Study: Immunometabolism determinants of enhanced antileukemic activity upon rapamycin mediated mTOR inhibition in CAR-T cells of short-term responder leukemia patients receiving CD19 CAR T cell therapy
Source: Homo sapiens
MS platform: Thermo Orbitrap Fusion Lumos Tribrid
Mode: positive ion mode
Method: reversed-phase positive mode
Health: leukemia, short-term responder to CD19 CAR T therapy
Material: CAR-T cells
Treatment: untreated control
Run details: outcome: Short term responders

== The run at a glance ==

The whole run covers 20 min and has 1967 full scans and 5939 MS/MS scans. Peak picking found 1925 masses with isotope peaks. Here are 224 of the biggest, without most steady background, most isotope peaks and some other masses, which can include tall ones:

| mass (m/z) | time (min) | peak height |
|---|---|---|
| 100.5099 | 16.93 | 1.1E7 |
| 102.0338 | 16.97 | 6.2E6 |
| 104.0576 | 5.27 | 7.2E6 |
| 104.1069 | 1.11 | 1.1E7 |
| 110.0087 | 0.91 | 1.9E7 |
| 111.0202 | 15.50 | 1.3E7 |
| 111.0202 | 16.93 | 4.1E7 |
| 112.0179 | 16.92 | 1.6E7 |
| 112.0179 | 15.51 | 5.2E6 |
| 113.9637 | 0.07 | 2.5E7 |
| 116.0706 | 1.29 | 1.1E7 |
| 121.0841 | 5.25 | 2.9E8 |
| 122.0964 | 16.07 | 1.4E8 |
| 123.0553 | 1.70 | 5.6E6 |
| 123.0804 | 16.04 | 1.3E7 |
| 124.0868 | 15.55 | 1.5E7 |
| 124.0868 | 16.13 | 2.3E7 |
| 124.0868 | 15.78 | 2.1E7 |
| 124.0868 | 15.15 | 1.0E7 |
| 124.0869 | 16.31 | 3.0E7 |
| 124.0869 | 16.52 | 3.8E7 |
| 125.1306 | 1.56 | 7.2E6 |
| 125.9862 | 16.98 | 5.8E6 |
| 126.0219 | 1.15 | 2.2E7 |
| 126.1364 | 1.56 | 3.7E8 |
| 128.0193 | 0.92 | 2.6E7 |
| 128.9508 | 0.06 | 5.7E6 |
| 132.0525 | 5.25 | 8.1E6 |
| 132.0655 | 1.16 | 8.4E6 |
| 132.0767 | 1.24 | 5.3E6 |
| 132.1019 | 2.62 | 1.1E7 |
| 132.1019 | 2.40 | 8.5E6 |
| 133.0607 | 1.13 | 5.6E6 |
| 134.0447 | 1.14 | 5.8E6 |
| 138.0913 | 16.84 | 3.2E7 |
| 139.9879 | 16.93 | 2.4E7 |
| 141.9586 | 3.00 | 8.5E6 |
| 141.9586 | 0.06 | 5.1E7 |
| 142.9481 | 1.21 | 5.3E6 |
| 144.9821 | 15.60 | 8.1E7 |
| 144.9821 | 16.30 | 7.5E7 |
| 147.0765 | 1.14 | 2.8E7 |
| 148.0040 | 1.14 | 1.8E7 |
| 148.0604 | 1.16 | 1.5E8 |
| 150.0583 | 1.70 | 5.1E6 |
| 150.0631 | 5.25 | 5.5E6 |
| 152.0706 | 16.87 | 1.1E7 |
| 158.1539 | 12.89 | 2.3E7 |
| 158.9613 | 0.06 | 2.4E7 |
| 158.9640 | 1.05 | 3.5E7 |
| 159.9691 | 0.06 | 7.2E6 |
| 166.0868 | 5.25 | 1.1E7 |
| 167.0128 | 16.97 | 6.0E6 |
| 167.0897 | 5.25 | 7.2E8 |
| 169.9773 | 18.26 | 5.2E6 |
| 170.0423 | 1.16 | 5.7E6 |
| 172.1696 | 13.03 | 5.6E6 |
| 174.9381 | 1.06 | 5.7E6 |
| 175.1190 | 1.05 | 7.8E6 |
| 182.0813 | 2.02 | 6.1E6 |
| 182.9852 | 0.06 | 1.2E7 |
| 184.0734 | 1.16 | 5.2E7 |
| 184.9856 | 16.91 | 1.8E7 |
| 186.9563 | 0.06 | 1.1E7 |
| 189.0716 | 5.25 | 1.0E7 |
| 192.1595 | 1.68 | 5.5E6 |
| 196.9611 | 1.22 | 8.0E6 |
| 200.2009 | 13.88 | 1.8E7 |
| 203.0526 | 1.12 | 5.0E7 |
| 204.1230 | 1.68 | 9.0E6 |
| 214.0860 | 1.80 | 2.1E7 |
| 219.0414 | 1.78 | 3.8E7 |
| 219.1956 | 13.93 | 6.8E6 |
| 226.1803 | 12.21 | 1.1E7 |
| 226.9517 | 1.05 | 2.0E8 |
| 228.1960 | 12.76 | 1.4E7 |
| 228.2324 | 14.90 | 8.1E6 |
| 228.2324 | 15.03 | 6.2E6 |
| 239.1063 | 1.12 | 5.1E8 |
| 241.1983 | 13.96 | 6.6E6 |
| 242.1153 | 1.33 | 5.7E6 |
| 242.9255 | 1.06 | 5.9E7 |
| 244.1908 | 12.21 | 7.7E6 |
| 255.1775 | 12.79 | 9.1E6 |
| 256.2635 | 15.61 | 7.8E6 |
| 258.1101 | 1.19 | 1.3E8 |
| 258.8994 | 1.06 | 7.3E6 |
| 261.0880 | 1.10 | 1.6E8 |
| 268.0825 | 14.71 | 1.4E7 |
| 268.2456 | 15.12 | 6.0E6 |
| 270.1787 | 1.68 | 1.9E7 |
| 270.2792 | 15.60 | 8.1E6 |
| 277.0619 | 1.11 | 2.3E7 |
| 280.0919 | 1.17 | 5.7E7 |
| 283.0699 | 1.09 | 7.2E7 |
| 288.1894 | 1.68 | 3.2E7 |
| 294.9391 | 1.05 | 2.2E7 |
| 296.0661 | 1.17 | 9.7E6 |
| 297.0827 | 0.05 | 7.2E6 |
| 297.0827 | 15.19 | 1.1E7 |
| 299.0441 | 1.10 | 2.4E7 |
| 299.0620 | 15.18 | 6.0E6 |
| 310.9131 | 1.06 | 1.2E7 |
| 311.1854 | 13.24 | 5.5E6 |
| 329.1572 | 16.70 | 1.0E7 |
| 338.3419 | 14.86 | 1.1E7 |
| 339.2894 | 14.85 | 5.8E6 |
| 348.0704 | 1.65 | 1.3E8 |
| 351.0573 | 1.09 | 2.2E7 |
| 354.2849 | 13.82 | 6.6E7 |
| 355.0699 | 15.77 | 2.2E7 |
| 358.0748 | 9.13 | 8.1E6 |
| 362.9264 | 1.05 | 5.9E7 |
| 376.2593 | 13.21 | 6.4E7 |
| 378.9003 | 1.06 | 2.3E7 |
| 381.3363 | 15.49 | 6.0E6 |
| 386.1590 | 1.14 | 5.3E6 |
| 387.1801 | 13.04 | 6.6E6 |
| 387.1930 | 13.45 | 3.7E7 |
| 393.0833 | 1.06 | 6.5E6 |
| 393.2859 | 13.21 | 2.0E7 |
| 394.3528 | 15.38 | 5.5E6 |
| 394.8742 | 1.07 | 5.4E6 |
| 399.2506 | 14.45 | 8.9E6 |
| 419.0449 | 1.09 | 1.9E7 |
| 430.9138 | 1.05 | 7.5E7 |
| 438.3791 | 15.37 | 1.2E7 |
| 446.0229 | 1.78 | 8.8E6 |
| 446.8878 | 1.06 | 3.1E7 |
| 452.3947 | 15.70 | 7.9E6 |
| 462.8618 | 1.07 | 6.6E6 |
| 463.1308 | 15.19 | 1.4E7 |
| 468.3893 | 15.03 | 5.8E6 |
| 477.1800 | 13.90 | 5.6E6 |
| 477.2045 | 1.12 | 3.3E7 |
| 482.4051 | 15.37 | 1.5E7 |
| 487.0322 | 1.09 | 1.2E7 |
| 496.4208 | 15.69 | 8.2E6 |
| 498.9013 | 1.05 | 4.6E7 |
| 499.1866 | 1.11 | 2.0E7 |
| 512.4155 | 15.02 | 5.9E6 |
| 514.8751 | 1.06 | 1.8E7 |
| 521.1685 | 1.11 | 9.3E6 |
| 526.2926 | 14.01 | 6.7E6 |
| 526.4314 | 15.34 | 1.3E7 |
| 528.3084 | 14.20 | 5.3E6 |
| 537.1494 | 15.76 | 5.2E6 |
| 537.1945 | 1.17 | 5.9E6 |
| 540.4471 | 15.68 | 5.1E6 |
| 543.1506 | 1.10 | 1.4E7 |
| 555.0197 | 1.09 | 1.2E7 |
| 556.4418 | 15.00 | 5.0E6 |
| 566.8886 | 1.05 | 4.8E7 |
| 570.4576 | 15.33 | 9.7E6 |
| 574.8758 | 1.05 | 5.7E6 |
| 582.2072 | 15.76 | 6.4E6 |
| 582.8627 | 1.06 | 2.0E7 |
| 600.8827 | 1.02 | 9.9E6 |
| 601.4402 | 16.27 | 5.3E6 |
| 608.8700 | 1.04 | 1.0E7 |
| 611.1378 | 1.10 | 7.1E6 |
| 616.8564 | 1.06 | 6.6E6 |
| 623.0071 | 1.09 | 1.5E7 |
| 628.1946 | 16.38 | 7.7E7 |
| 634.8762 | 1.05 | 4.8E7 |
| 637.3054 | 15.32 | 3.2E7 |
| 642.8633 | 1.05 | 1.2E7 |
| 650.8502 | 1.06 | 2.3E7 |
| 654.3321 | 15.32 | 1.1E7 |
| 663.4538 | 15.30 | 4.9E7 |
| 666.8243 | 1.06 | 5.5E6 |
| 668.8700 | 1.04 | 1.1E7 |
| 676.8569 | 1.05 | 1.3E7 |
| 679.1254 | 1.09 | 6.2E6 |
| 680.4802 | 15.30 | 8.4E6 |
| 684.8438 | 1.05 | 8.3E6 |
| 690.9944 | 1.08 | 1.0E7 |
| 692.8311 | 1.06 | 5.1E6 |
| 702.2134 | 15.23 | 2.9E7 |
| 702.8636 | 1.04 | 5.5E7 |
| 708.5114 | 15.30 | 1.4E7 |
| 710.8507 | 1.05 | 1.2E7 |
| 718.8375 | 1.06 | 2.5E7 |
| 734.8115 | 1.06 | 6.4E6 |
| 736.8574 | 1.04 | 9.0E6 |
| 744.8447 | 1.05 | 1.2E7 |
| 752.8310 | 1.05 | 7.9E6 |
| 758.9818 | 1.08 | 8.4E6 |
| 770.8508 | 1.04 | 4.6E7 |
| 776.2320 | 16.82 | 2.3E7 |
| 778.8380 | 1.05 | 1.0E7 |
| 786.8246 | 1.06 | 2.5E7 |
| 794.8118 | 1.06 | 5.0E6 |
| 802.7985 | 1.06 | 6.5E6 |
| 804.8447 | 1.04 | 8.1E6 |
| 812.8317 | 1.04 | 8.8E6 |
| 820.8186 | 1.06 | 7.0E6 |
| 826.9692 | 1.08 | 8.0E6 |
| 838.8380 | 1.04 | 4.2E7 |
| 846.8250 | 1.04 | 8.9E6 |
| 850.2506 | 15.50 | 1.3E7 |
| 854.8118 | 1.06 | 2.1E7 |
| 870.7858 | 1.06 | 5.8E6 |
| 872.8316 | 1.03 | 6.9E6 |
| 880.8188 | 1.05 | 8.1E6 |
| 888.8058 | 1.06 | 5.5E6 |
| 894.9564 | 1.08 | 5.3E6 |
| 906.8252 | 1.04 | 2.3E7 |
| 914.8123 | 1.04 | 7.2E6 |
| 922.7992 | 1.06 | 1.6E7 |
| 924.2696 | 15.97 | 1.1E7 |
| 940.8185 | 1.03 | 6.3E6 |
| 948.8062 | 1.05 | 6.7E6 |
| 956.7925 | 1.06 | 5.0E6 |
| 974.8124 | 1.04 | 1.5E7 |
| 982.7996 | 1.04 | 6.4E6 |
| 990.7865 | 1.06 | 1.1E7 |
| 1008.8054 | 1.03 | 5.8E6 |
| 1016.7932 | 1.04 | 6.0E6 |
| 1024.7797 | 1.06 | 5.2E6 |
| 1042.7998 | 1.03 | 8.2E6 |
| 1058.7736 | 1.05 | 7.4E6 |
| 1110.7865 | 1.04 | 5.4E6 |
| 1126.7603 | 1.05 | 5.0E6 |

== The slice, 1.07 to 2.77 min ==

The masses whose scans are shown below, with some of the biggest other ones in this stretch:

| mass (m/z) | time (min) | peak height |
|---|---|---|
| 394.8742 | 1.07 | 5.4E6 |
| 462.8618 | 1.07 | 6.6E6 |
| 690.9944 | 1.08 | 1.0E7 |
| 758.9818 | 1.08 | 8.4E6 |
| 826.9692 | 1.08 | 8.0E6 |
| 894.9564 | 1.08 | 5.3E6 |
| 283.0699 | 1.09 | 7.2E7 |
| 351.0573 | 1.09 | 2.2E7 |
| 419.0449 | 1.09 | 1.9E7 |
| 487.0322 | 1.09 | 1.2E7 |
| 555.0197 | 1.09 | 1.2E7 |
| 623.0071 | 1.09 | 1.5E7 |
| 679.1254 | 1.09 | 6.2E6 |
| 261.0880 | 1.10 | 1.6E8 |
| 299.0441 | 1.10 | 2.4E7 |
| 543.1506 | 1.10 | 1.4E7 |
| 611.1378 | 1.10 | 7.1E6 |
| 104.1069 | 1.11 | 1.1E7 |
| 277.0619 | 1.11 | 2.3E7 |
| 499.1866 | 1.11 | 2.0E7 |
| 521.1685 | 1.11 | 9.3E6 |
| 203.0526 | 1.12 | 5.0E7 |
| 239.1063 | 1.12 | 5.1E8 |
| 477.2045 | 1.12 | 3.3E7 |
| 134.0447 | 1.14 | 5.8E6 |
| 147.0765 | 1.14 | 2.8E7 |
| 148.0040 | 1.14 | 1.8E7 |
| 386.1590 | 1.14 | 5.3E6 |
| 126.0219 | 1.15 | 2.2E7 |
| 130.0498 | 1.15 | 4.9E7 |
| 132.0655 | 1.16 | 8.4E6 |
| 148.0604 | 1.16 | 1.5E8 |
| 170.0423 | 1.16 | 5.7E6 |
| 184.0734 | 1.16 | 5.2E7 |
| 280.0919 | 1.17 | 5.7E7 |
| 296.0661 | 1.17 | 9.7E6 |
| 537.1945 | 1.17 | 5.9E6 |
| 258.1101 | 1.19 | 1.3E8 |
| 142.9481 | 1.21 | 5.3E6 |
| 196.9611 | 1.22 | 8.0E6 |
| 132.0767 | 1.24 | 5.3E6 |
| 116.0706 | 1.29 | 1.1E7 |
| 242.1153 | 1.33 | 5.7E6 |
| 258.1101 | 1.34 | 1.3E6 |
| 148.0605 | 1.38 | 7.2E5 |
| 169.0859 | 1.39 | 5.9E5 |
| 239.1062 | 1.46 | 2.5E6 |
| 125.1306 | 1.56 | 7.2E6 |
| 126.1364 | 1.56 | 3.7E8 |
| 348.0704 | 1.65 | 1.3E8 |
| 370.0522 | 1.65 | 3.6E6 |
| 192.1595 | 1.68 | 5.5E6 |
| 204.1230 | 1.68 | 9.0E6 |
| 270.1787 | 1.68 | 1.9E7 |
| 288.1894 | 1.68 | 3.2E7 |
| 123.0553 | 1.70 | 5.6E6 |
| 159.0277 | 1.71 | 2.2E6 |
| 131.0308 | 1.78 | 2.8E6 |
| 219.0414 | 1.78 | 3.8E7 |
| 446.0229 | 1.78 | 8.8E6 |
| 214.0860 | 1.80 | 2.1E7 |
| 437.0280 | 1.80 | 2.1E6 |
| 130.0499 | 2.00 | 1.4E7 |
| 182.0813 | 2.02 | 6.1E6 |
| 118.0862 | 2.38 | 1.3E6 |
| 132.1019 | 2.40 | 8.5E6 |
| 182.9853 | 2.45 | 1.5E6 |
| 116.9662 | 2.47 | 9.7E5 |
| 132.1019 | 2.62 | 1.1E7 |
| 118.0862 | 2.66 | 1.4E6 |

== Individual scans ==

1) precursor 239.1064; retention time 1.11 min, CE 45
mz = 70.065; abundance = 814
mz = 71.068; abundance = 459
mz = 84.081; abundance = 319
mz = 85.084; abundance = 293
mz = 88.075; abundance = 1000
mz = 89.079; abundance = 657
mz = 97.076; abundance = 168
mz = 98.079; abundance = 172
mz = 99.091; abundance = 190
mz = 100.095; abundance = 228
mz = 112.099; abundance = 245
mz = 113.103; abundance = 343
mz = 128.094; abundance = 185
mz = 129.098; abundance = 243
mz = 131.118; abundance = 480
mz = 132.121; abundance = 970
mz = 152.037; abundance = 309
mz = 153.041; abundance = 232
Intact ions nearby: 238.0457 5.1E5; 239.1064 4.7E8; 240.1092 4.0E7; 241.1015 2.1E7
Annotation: C8H18N2O4S, seen as [M+H]+; assigned to 4-(2-Hydroxyethyl)-1-piperazineethanesulfonic acid, O=S(=O)(O)CCN1CCN(CCO)CC1. Likely class: Diazinanes.
Peaks: 70.065: C4H8N+ | 84.081: C5H10N+ | 88.075: C4H10NO+ | 97.076: C5H9N2+ | 99.091: C5H11N2+ | 131.118: C6H15N2O+ | 152.037: C4H10NO3S+ (C4H9NO lost)
Chance of each structure for C8H18N2O4S [M+H]+: 4-(2-Hydroxyethyl)-1-piperazineethanesulfonic acid, O=S(=O)(O)CCN1CCN(CCO)CC1, p=90% | not listed, p=10%

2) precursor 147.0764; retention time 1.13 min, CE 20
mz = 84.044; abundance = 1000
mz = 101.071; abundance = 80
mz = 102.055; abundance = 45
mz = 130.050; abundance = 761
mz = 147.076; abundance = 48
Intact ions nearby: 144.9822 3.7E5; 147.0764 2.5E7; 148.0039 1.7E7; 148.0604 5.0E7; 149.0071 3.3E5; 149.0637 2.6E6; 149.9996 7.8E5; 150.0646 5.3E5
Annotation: C5H10N2O3, seen as [M+H]+; assigned to Glutamine, NC(=O)CCC(N)C(=O)O.
Peaks: 84.044: C4H6NO+ (CH5NO2 lost) | 101.071: C4H9N2O+ (CH2O2 lost) | 102.055: C4H8NO2+ (CH3NO lost) | 130.050: C5H8NO3+ (NH3 lost) | 147.076: C5H11N2O3+ (precursor)
Chance of each structure for C5H10N2O3 [M+H]+: Glutamine, NC(=O)CCC(N)C(=O)O, p=91% | not listed, p=9%

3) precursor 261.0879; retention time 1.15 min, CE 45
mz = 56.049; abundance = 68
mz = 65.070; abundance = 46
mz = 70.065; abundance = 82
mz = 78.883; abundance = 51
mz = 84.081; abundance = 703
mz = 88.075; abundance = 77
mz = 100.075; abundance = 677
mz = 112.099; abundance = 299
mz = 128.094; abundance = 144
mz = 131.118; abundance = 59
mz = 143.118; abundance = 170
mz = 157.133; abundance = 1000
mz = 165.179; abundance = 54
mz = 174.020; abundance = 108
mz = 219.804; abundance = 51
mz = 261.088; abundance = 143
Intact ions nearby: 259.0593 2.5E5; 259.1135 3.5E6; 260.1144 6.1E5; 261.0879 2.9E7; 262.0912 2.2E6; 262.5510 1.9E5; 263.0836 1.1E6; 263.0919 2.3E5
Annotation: Comes out with scan 1, and the two masses fit one molecule, C8H18N2O4S, as [M+H]+ there and [M+Na]+ here. C8H18N2O4S, seen as [M+Na]+; assigned to 4-(2-Hydroxyethyl)-1-piperazineethanesulfonic acid, O=S(=O)(O)CCN1CCN(CCO)CC1.
Peaks: 56.049: C3H6N+ | 70.065: C4H8N+ | 84.081: C5H10N+ | 88.075: C4H10NO+ | 100.075: C5H10NO+ | 131.118: C6H15N2O+ | 143.118: C7H15N2O+ | 157.133: C8H17N2O+ | 174.020: C4H9NNaO3S+ (C4H9NO lost) | 261.088: C8H18N2NaO4S+ (precursor)
Chance of each structure for C8H18N2O4S [M+Na]+: 4-(2-Hydroxyethyl)-1-piperazineethanesulfonic acid, O=S(=O)(O)CCN1CCN(CCO)CC1, p=97% | not listed, p=3%

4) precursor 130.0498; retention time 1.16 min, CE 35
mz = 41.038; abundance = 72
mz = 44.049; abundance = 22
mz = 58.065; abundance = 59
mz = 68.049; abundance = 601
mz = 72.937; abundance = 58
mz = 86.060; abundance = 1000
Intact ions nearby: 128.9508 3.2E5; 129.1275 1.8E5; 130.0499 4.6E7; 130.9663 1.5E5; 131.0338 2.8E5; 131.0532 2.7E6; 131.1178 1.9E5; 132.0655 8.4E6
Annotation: Comes out with scan 2, and the two masses fit one molecule, C5H10N2O3, as [M+H]+ there and [M+H-NH3]+ here. That would make the ion C5H8NO3+.
Peaks: 41.038: C3H5+ (C2H3NO3 lost) | 58.065: C3H8N+ (C2O3 lost) | 68.049: C4H6N+ (CH2O3 lost) | 86.060: C4H8NO+ (CO2 lost)

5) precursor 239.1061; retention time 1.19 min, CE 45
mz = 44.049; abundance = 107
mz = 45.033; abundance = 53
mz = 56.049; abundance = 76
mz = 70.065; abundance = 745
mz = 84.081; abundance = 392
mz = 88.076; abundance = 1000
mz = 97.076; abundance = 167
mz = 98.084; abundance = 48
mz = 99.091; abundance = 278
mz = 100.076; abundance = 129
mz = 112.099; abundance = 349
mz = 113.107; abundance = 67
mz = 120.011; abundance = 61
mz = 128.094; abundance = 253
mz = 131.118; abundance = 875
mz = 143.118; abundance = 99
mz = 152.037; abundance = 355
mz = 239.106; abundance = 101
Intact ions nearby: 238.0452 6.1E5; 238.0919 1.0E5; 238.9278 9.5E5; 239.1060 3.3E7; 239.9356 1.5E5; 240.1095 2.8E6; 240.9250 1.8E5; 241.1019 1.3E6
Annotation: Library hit: 4-(2-Hydroxyethyl)-1-piperazineethanesulfonic acid; C8H18N2O4S; [M+H]+; O=S(=O)([O-])CCN1CC[NH+](CCO)CC1.
Peaks: 44.049: C2H6N+ | 45.033: C2H5O+ | 70.065: C4H8N+ | 84.081: C5H10N+ | 88.076: C4H10NO+ | 97.076: C5H9N2+ | 99.091: C5H11N2+ | 100.076: C5H10NO+ | 131.118: C6H15N2O+ | 143.118: C7H15N2O+ (CH4O3S lost) | 152.037: C4H10NO3S+ (C4H9NO lost) | 239.106: C8H19N2O4S+ (precursor)

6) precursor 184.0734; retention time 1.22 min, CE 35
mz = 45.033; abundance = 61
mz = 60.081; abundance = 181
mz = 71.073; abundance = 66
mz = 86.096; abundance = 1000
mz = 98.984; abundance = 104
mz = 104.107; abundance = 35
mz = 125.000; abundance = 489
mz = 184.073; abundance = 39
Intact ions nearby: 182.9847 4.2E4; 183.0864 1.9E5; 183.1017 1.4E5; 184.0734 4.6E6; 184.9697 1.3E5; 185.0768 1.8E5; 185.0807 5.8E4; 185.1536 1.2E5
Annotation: [M+H]+ of Phosphocholine (C5H14NO4P); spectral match. C[N+](C)(C)CCOP(=O)([O-])O.
Peaks: 45.033: C2H5O+ | 60.081: C3H10N+ protonated trimethylamine | 86.096: C5H12N+ (H3PO4 lost) | 98.984: H4O4P+ (C5H11N lost) | 104.107: C5H14NO+ choline | 125.000: C2H6O4P+ (C3H9N lost) | 184.073: C5H15NO4P+ (precursor)

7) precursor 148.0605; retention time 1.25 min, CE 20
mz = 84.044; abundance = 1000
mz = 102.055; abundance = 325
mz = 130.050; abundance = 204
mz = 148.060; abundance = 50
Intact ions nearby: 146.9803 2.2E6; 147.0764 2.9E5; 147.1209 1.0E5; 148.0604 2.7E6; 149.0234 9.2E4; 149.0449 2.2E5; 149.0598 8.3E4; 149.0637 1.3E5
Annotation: [M+H]+ of glutamic acid (C5H9NO4); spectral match. NC(CCC(=O)O)C(=O)O.
Peaks: 84.044: C4H6NO+ (CH2O2 + H2O lost) | 102.055: C4H8NO2+ (CH2O2 lost) | 130.050: C5H8NO3+ (H2O lost) | 148.060: C5H10NO4+ (precursor)

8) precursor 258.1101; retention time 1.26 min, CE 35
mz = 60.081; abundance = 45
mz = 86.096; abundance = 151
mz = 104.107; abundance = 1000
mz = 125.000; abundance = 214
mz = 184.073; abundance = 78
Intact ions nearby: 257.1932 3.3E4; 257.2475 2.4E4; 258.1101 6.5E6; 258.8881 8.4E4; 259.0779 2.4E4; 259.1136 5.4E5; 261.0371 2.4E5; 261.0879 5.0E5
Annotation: Neutral formula C8H20NO6P ([M+H]+); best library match Glycero-3-phosphocholine, SMILES C[N+](C)(C)CCOP(=O)([O-])OCC(O)CO.
Peaks: 60.081: C3H10N+ | 86.096: C5H12N+ | 104.107: C5H14NO+ | 125.000: C2H6O4P+ | 184.073: C5H15NO4P+ (C3H6O2 lost)

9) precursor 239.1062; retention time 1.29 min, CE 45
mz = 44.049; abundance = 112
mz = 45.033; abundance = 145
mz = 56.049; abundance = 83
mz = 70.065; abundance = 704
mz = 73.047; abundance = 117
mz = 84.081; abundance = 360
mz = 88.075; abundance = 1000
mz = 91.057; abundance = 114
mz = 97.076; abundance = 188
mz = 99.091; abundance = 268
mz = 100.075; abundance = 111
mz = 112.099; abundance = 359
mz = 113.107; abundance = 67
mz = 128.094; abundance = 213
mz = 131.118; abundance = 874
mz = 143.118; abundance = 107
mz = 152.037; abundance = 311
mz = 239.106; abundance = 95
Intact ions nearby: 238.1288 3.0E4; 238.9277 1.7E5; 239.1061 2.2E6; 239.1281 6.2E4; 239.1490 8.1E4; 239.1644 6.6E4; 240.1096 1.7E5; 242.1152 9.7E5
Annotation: Level 2: 4-(2-Hydroxyethyl)-1-piperazineethanesulfonic acid | C8H18N2O4S | [M+H]+ | O=S(=O)([O-])CCN1CC[NH+](CCO)CC1.
Peaks: 44.049: C2H6N+ | 45.033: C2H5O+ | 70.065: C4H8N+ | 84.081: C5H10N+ | 88.075: C4H10NO+ | 97.076: C5H9N2+ | 99.091: C5H11N2+ | 100.075: C5H10NO+ | 131.118: C6H15N2O+ | 143.118: C7H15N2O+ (CH4O3S lost) | 152.037: C4H10NO3S+ (C4H9NO lost) | 239.106: C8H19N2O4S+ (precursor)

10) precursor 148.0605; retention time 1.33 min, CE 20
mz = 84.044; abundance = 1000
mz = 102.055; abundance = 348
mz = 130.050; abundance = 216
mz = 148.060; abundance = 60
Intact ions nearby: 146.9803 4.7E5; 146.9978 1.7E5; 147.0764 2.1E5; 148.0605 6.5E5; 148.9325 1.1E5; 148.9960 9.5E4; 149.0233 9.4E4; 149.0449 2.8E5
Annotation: Neutral formula C5H9NO4 ([M+H]+); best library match glutamic acid, SMILES NC(CCC(=O)O)C(=O)O.
Peaks: 84.044: C4H6NO+ (CH2O2 + H2O lost) | 102.055: C4H8NO2+ (CH2O2 lost) | 130.050: C5H8NO3+ (H2O lost) | 148.060: C5H10NO4+ (precursor)

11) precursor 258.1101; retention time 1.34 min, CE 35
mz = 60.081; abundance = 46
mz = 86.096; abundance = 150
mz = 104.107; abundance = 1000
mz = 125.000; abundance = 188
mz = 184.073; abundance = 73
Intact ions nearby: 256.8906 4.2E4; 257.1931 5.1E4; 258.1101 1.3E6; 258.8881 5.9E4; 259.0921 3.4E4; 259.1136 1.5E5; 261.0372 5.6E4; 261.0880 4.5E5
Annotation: [M]+, C8H21NO6P, C[N+](C)(C)CCOP(=O)(O)OCC(O)CO, Glycero-3-phosphocholine [level 2].
Peaks: 60.081: C3H10N+ | 86.096: C5H12N+ | 104.107: C5H14NO+ | 125.000: C2H6O4P+ | 184.073: C5H15NO4P+ (C3H6O2 lost)

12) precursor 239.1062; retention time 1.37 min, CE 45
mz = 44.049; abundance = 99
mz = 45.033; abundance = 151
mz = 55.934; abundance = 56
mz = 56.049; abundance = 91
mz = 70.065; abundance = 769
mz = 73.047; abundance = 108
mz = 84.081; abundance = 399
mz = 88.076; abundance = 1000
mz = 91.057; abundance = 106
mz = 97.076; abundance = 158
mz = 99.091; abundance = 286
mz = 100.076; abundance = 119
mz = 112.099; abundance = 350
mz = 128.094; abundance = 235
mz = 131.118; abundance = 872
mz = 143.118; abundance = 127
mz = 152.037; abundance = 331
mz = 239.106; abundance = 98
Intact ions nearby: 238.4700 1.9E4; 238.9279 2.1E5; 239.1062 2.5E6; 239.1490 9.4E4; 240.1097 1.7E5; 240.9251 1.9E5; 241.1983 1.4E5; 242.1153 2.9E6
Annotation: Neutral formula C8H18N2O4S ([M+H]+); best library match 4-(2-Hydroxyethyl)-1-piperazineethanesulfonic acid, SMILES O=S(=O)([O-])CCN1CC[NH+](CCO)CC1.
Peaks: 44.049: C2H6N+ | 45.033: C2H5O+ | 70.065: C4H8N+ | 84.081: C5H10N+ | 88.076: C4H10NO+ | 97.076: C5H9N2+ | 99.091: C5H11N2+ | 100.076: C5H10NO+ | 131.118: C6H15N2O+ | 143.118: C7H15N2O+ (CH4O3S lost) | 152.037: C4H10NO3S+ (C4H9NO lost) | 239.106: C8H19N2O4S+ (precursor)

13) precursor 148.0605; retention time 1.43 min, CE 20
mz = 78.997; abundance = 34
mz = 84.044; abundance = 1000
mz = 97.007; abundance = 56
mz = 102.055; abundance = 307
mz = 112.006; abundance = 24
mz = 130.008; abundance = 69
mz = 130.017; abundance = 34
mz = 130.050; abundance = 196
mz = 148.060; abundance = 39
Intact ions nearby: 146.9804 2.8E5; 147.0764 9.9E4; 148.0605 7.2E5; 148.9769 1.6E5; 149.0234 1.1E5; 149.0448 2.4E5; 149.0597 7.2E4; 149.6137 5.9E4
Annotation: C5H9NO4, seen as [M+H]+. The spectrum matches glutamic acid, NC(CCC(=O)O)C(=O)O (MSI level 2).
Peaks: 84.044: C4H6NO+ (CH2O2 + H2O lost) | 102.055: C4H8NO2+ (CH2O2 lost) | 130.050: C5H8NO3+ (H2O lost) | 148.060: C5H10NO4+ (precursor)

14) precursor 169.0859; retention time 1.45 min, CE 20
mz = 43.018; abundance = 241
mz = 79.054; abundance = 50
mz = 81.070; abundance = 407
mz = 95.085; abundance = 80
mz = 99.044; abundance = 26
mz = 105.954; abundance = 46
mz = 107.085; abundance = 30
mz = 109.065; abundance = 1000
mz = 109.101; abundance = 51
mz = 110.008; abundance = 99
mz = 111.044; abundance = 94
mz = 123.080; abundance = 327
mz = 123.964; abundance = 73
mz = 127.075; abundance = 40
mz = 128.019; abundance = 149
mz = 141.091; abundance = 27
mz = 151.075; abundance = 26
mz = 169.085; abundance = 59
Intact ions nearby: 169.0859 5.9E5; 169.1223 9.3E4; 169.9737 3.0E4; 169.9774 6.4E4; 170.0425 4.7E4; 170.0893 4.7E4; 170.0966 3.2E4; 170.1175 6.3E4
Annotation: Likely formula C9H12O3 ([M+H]+, ion C9H13O3+).
Peaks: 43.018: C2H3O+ | 79.054: C6H7+ (C3H6O3 lost) | 81.070: C6H9+ (C3H4O3 lost) | 95.085: C7H11+ (C2H2O3 lost) | 109.065: C7H9O+ (C2H4O2 lost) | 111.044: C6H7O2+ (C3H6O lost) | 123.080: C8H11O+ (CH2O2 lost) | 169.085: C9H13O3+ (precursor)
Chance of each structure for C9H12O3 [M+H]+: 3-methyl-2-(3-oxobutyl)-2H-furan-5-one, CC(=O)CCC1OC(=O)C=C1C, p=27% | 3,5-dimethyl-5-(2-oxopropyl)furan-2-one, CC(=O)CC1(C)C=C(C)C(=O)O1, p=14% | CC(=O)CCC1=C(C)COC1=O (in silico), p=5% | not listed, p=54%

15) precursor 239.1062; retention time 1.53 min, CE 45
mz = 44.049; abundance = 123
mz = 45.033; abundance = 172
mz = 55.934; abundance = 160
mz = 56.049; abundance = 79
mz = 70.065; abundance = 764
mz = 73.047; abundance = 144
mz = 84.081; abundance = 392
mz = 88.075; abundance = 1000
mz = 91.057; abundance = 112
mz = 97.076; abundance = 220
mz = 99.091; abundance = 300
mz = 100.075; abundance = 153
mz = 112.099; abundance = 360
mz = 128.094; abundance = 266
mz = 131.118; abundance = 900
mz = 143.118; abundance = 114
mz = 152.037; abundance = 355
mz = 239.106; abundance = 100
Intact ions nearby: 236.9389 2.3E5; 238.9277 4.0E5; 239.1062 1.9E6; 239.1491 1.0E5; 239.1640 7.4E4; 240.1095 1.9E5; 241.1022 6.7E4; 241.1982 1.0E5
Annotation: Formula C8H18N2O4S, ion [M+H]+. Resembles 4-(2-Hydroxyethyl)-1-piperazineethanesulfonic acid (O=S(=O)([O-])CCN1CC[NH+](CCO)CC1) but not peak for peak; possibly an isomer.
Peaks: 44.049: C2H6N+ | 45.033: C2H5O+ | 70.065: C4H8N+ | 84.081: C5H10N+ | 88.075: C4H10NO+ | 97.076: C5H9N2+ | 99.091: C5H11N2+ | 100.075: C5H10NO+ | 131.118: C6H15N2O+ | 143.118: C7H15N2O+ (CH4O3S lost) | 152.037: C4H10NO3S+ (C4H9NO lost) | 239.106: C8H19N2O4S+ (precursor)

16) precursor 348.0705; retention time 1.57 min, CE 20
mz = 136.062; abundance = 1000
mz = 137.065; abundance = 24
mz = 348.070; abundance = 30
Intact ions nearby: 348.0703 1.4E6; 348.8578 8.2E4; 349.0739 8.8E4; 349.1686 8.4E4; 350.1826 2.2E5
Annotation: Ion formula C10H15N5O7P+; adduct and structure open. Possibly formed in the source.
Peaks: 136.062: C5H6N5+ | 348.070: C10H15N5O7P+ (precursor)

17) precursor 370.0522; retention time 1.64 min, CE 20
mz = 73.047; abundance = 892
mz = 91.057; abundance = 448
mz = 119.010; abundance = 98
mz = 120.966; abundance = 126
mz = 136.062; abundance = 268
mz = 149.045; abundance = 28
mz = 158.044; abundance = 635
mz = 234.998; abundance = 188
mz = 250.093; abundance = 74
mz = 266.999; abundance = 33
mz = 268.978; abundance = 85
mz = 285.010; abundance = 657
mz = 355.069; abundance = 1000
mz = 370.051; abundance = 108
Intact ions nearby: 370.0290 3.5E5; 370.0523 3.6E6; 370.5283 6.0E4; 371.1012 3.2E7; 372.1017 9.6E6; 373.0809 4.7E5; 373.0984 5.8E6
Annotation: Tentatively adenosine 5'-monophosphate, Nc1ncnc2c1ncn2C1OC(COP(=O)(O)O)C(O)C1O (C10H14N5O7P, [M+Na]+). Much of the strong signal is not assigned to this ion.

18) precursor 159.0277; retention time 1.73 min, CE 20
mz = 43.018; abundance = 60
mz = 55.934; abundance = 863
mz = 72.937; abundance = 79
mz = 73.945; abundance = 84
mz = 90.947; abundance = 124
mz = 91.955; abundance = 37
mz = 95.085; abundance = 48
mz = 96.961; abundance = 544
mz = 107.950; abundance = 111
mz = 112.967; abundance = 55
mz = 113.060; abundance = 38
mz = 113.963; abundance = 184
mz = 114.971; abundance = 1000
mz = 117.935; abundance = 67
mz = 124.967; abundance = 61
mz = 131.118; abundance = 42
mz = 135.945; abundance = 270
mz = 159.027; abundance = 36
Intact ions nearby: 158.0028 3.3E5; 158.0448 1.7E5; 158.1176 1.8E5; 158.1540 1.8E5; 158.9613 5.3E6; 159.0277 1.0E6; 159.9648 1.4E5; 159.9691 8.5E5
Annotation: Ion formula C5H4N4NaO+; adduct and structure open. Another ion of the same compound would help confirm this. Much of the strong signal is not assigned to this ion. The spectrum may be mixed.

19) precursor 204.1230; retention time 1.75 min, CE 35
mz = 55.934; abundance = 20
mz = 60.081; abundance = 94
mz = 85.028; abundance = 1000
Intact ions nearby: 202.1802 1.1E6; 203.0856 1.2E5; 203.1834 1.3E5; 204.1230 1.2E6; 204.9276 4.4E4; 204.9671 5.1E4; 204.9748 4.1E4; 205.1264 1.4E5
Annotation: Ion formula C9H18NO4+; adduct and structure open.
Peaks: 60.081: C3H10N+ | 85.028: C4H5O2+

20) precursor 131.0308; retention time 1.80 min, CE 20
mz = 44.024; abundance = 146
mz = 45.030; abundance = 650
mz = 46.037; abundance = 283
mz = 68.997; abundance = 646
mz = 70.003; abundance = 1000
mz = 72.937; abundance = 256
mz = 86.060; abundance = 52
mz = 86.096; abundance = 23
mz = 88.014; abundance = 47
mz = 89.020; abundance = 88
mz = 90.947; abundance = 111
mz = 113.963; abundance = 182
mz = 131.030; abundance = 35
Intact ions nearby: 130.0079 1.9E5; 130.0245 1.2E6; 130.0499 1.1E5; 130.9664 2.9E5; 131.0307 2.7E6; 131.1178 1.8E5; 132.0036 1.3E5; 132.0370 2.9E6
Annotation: Neutral losses: C3H2O3 to 45.030.

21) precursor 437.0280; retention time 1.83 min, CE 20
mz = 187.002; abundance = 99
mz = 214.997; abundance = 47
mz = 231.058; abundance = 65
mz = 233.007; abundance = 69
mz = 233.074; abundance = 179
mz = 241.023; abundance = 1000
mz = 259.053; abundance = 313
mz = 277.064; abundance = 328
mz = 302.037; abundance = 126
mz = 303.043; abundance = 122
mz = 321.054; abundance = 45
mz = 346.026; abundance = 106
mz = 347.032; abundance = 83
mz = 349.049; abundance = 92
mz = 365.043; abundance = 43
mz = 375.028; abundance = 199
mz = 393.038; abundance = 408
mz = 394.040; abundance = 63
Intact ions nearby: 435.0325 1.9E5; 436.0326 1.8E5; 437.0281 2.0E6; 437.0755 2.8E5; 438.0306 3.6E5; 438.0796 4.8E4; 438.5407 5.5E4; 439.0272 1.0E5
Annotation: Ranked ion formulas (unconfirmed): C17H13N2O10S+, score 0.09.

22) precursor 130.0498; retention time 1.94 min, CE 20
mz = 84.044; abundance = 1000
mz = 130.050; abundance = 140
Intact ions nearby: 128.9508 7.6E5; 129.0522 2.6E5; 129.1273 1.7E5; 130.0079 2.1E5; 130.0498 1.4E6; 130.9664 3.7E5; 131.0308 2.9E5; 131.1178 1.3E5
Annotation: Likely formula C5H7NO3 ([M+H]+, ion C5H8NO3+).
Peaks: 84.044: C4H6NO+ (CH2O2 lost) | 130.050: C5H8NO3+ (precursor)
Chance of each structure for C5H7NO3 [M+H]+: Pyroglutamic acid, O=C1CCC(C(=O)O)N1, p=11% | not listed, p=89%

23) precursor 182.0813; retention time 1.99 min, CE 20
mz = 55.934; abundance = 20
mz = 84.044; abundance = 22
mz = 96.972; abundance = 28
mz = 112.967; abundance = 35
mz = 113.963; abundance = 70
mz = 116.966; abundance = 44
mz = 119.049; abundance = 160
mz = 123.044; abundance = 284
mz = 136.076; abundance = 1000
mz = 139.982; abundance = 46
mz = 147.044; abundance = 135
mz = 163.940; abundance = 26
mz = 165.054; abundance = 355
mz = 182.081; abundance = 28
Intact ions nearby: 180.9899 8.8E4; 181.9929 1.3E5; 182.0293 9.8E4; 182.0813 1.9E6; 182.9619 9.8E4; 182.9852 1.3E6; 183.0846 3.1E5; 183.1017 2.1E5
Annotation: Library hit: Tyrosine; C9H11NO3; [M+H]+; c1cc(CC(N)C(=O)O)ccc1O.
Peaks: 119.049: C8H7O+ (CH5NO2 lost) | 123.044: C7H7O2+ (C2H5NO lost) | 136.076: C8H10NO+ (CH2O2 lost) | 147.044: C9H7O2+ (H2O + NH3 lost) | 165.054: C9H9O3+ (NH3 lost) | 182.081: C9H12NO3+ (precursor)

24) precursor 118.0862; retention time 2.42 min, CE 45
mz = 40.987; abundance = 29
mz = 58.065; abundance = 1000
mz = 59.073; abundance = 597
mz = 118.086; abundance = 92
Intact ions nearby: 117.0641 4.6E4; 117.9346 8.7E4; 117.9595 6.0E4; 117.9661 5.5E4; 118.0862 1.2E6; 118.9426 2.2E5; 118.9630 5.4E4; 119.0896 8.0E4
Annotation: Ion formula C5H12NO2+; adduct and structure open.
Peaks: 58.065: C3H8N+ (C2H4O2 lost) | 118.086: C5H12NO2+ (precursor)

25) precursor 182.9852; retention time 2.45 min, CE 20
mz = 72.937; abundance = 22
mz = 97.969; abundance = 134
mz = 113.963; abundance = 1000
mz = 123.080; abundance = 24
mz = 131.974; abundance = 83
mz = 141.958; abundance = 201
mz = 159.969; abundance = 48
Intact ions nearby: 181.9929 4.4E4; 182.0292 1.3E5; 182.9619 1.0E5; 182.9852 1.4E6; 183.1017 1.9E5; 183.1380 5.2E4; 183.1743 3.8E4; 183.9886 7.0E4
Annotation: Likely inorganic or metal-containing ion.

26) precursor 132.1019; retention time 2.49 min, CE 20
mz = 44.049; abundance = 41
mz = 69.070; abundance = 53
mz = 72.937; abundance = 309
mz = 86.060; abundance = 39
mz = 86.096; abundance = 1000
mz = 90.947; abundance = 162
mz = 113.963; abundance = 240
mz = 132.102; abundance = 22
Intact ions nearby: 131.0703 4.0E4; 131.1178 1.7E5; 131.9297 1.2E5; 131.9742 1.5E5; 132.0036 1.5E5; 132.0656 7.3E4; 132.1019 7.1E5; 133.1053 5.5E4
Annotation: Likely formula C6H13NO2 ([M+H]+, ion C6H14NO2+). Likely class: Carboxylic acids and derivatives.
Peaks: 44.049: C2H6N+ (C4H8O2 lost) | 69.070: C5H9+ (CH5NO2 lost) | 86.096: C5H12N+ (CH2O2 lost) | 132.102: C6H14NO2+ (precursor)
Chance of each structure for C6H13NO2 [M+H]+: Leucine, CC(C)CC(N)C(=O)O, p=32% | Isoleucine, CCC(C)C(N)C(=O)O, p=14% | not listed, p=54%

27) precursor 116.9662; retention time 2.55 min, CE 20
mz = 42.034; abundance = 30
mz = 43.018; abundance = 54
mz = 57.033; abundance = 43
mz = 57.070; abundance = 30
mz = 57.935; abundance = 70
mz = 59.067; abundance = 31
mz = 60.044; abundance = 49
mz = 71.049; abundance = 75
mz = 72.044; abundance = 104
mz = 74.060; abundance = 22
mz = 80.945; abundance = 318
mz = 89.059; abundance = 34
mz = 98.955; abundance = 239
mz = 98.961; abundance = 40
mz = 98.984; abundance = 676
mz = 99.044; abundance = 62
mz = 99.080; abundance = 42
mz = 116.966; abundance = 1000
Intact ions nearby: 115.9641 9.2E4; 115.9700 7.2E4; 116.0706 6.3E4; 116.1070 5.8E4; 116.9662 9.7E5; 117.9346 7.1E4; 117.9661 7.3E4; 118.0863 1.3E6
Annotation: Neutral losses: H2O to 98.955, 2 H2O to 80.945.

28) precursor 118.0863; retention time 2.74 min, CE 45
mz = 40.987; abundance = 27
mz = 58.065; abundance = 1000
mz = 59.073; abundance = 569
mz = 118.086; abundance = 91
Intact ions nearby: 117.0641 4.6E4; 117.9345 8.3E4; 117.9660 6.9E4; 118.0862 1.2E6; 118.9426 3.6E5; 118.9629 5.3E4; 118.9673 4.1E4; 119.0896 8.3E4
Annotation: Ion formula C5H12NO2+; adduct and structure open.
Peaks: 58.065: C3H8N+ (C2H4O2 lost) | 118.086: C5H12NO2+ (precursor)

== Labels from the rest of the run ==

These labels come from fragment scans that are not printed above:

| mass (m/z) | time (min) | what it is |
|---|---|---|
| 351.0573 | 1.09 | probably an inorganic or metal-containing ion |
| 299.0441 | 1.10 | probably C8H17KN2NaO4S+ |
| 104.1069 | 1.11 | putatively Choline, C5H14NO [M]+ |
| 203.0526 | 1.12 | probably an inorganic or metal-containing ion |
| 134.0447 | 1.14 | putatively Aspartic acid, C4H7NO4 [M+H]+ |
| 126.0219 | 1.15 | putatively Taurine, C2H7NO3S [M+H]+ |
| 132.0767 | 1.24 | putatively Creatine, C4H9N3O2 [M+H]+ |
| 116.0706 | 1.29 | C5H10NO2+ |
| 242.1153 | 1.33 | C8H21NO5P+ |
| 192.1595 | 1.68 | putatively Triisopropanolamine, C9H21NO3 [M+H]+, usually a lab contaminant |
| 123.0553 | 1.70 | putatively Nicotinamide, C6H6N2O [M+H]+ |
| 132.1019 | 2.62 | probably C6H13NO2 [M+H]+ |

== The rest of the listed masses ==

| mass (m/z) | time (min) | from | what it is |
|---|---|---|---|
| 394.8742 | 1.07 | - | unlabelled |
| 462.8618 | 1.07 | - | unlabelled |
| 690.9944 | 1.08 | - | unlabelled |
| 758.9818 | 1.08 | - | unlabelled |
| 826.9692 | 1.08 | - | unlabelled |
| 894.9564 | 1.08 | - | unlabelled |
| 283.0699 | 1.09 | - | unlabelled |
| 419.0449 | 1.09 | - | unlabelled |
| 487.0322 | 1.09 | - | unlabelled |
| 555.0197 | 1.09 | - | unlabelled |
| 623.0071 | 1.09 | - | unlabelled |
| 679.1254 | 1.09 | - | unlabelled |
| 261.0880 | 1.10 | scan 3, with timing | probably [M+Na]+ of the molecule that gives 239.1063 (C8H18N2O4S), usually a lab contaminant |
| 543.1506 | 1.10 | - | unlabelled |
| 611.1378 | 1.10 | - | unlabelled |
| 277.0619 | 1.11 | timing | probably [M+K]+ of the molecule that gives 239.1063 (C8H18N2O4S), usually a lab contaminant |
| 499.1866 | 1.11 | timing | probably [2M+Na]+ of the molecule that gives 239.1063 (C8H18N2O4S), usually a lab contaminant |
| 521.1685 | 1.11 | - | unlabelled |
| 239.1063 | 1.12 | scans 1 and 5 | 4-(2-Hydroxyethyl)-1-piperazineethanesulfonic acid, C8H18N2O4S [M+H]+, usually a lab contaminant |
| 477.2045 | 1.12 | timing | probably [2M+H]+ of the molecule that gives 239.1063 (C8H18N2O4S), usually a lab contaminant |
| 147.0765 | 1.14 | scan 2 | Glutamine, C5H10N2O3 [M+H]+ |
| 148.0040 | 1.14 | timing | probably [M+Na]+ of the molecule that gives 126.0219 (putatively Taurine) |
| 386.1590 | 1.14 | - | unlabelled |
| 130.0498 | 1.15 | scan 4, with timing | C5H8NO3+, probably an in-source fragment of the molecule that gives 148.0604 (putatively glutamic acid) |
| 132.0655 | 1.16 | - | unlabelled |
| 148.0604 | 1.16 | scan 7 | putatively glutamic acid, C5H9NO4 [M+H]+ |
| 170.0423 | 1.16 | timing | probably [M+Na]+ of the molecule that gives 148.0604 (putatively glutamic acid) |
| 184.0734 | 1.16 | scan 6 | putatively Phosphocholine, C5H14NO4P [M+H]+ |
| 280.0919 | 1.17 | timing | probably [M+Na]+ of the molecule that gives 258.1101 (putatively Glycero-3-phosphocholine) |
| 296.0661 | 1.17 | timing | probably [M+K]+ of the molecule that gives 258.1101 (putatively Glycero-3-phosphocholine) |
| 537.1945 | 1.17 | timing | probably [2M+Na]+ of the molecule that gives 258.1101 (putatively Glycero-3-phosphocholine) |
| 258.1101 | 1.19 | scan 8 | putatively Glycero-3-phosphocholine, C8H20NO6P [M+H]+ |
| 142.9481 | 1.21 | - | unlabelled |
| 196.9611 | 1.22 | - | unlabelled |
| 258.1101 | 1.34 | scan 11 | putatively Glycero-3-phosphocholine, C8H21NO6P [M]+ |
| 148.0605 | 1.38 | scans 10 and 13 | putatively glutamic acid, C5H9NO4 [M+H]+ |
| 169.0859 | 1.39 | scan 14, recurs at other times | probably C9H12O3 [M+H]+ (perhaps background, or a peak's tail) |
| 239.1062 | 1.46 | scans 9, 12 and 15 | putatively 4-(2-Hydroxyethyl)-1-piperazineethanesulfonic acid, C8H18N2O4S [M+H]+, usually a lab contaminant |
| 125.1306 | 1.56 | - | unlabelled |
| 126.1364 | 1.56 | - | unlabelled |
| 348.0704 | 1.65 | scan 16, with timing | probably [M+H]+ of the molecule that gives 370.0522 (tentatively adenosine 5'-monophosphate) |
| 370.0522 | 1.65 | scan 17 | tentatively adenosine 5'-monophosphate, C10H14N5O7P [M+Na]+ (the spectrum may be mixed) |
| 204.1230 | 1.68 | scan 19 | C9H18NO4+ |
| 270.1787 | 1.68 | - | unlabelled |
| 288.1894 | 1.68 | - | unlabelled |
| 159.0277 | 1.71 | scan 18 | probably C5H4N4NaO+ (the spectrum may be mixed) |
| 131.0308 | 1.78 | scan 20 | unlabelled |
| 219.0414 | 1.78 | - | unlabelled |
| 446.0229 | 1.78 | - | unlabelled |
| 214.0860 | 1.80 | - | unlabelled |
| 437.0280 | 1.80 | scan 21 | unlabelled |
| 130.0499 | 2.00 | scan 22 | probably C5H7NO3 [M+H]+ |
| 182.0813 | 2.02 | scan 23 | putatively Tyrosine, C9H11NO3 [M+H]+ |
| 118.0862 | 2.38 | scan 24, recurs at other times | C5H12NO2+ (perhaps background, or a peak's tail) |
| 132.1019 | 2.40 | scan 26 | probably C6H13NO2 [M+H]+ |
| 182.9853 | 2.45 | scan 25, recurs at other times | probably an inorganic or metal-containing ion (perhaps background, or a peak's tail) |
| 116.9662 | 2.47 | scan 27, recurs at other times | unlabelled (perhaps background, or a peak's tail) |
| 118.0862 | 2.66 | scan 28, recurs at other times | C5H12NO2+ (perhaps background, or a peak's tail) |

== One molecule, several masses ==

- At 1.12 min, 5 masses probably come from one molecule, 4-(2-Hydroxyethyl)-1-piperazineethanesulfonic acid (C8H18N2O4S), usually a lab contaminant: 239.1063 [M+H]+, 261.0880 [M+Na]+, 277.0619 [M+K]+, 477.2045 [2M+H]+ and 499.1866 [2M+Na]+.
- At 1.15 min, 2 masses probably come from one molecule, putatively Taurine (C2H7NO3S): 126.0219 [M+H]+ and 148.0040 [M+Na]+.
- At 1.16 min, 3 masses probably come from one molecule, putatively glutamic acid (C5H9NO4): 148.0604 [M+H]+, 170.0423 [M+Na]+ and 130.0498 fragment.
- At 1.19 min, 4 masses probably come from one molecule, putatively Glycero-3-phosphocholine (C8H20NO6P): 258.1101 [M+H]+, 280.0919 [M+Na]+, 296.0661 [M+K]+ and 537.1945 [2M+Na]+.
- At 1.65 min, 2 masses probably come from one molecule, tentatively adenosine 5'-monophosphate (C10H14N5O7P): 370.0522 [M+Na]+ and 348.0704 [M+H]+.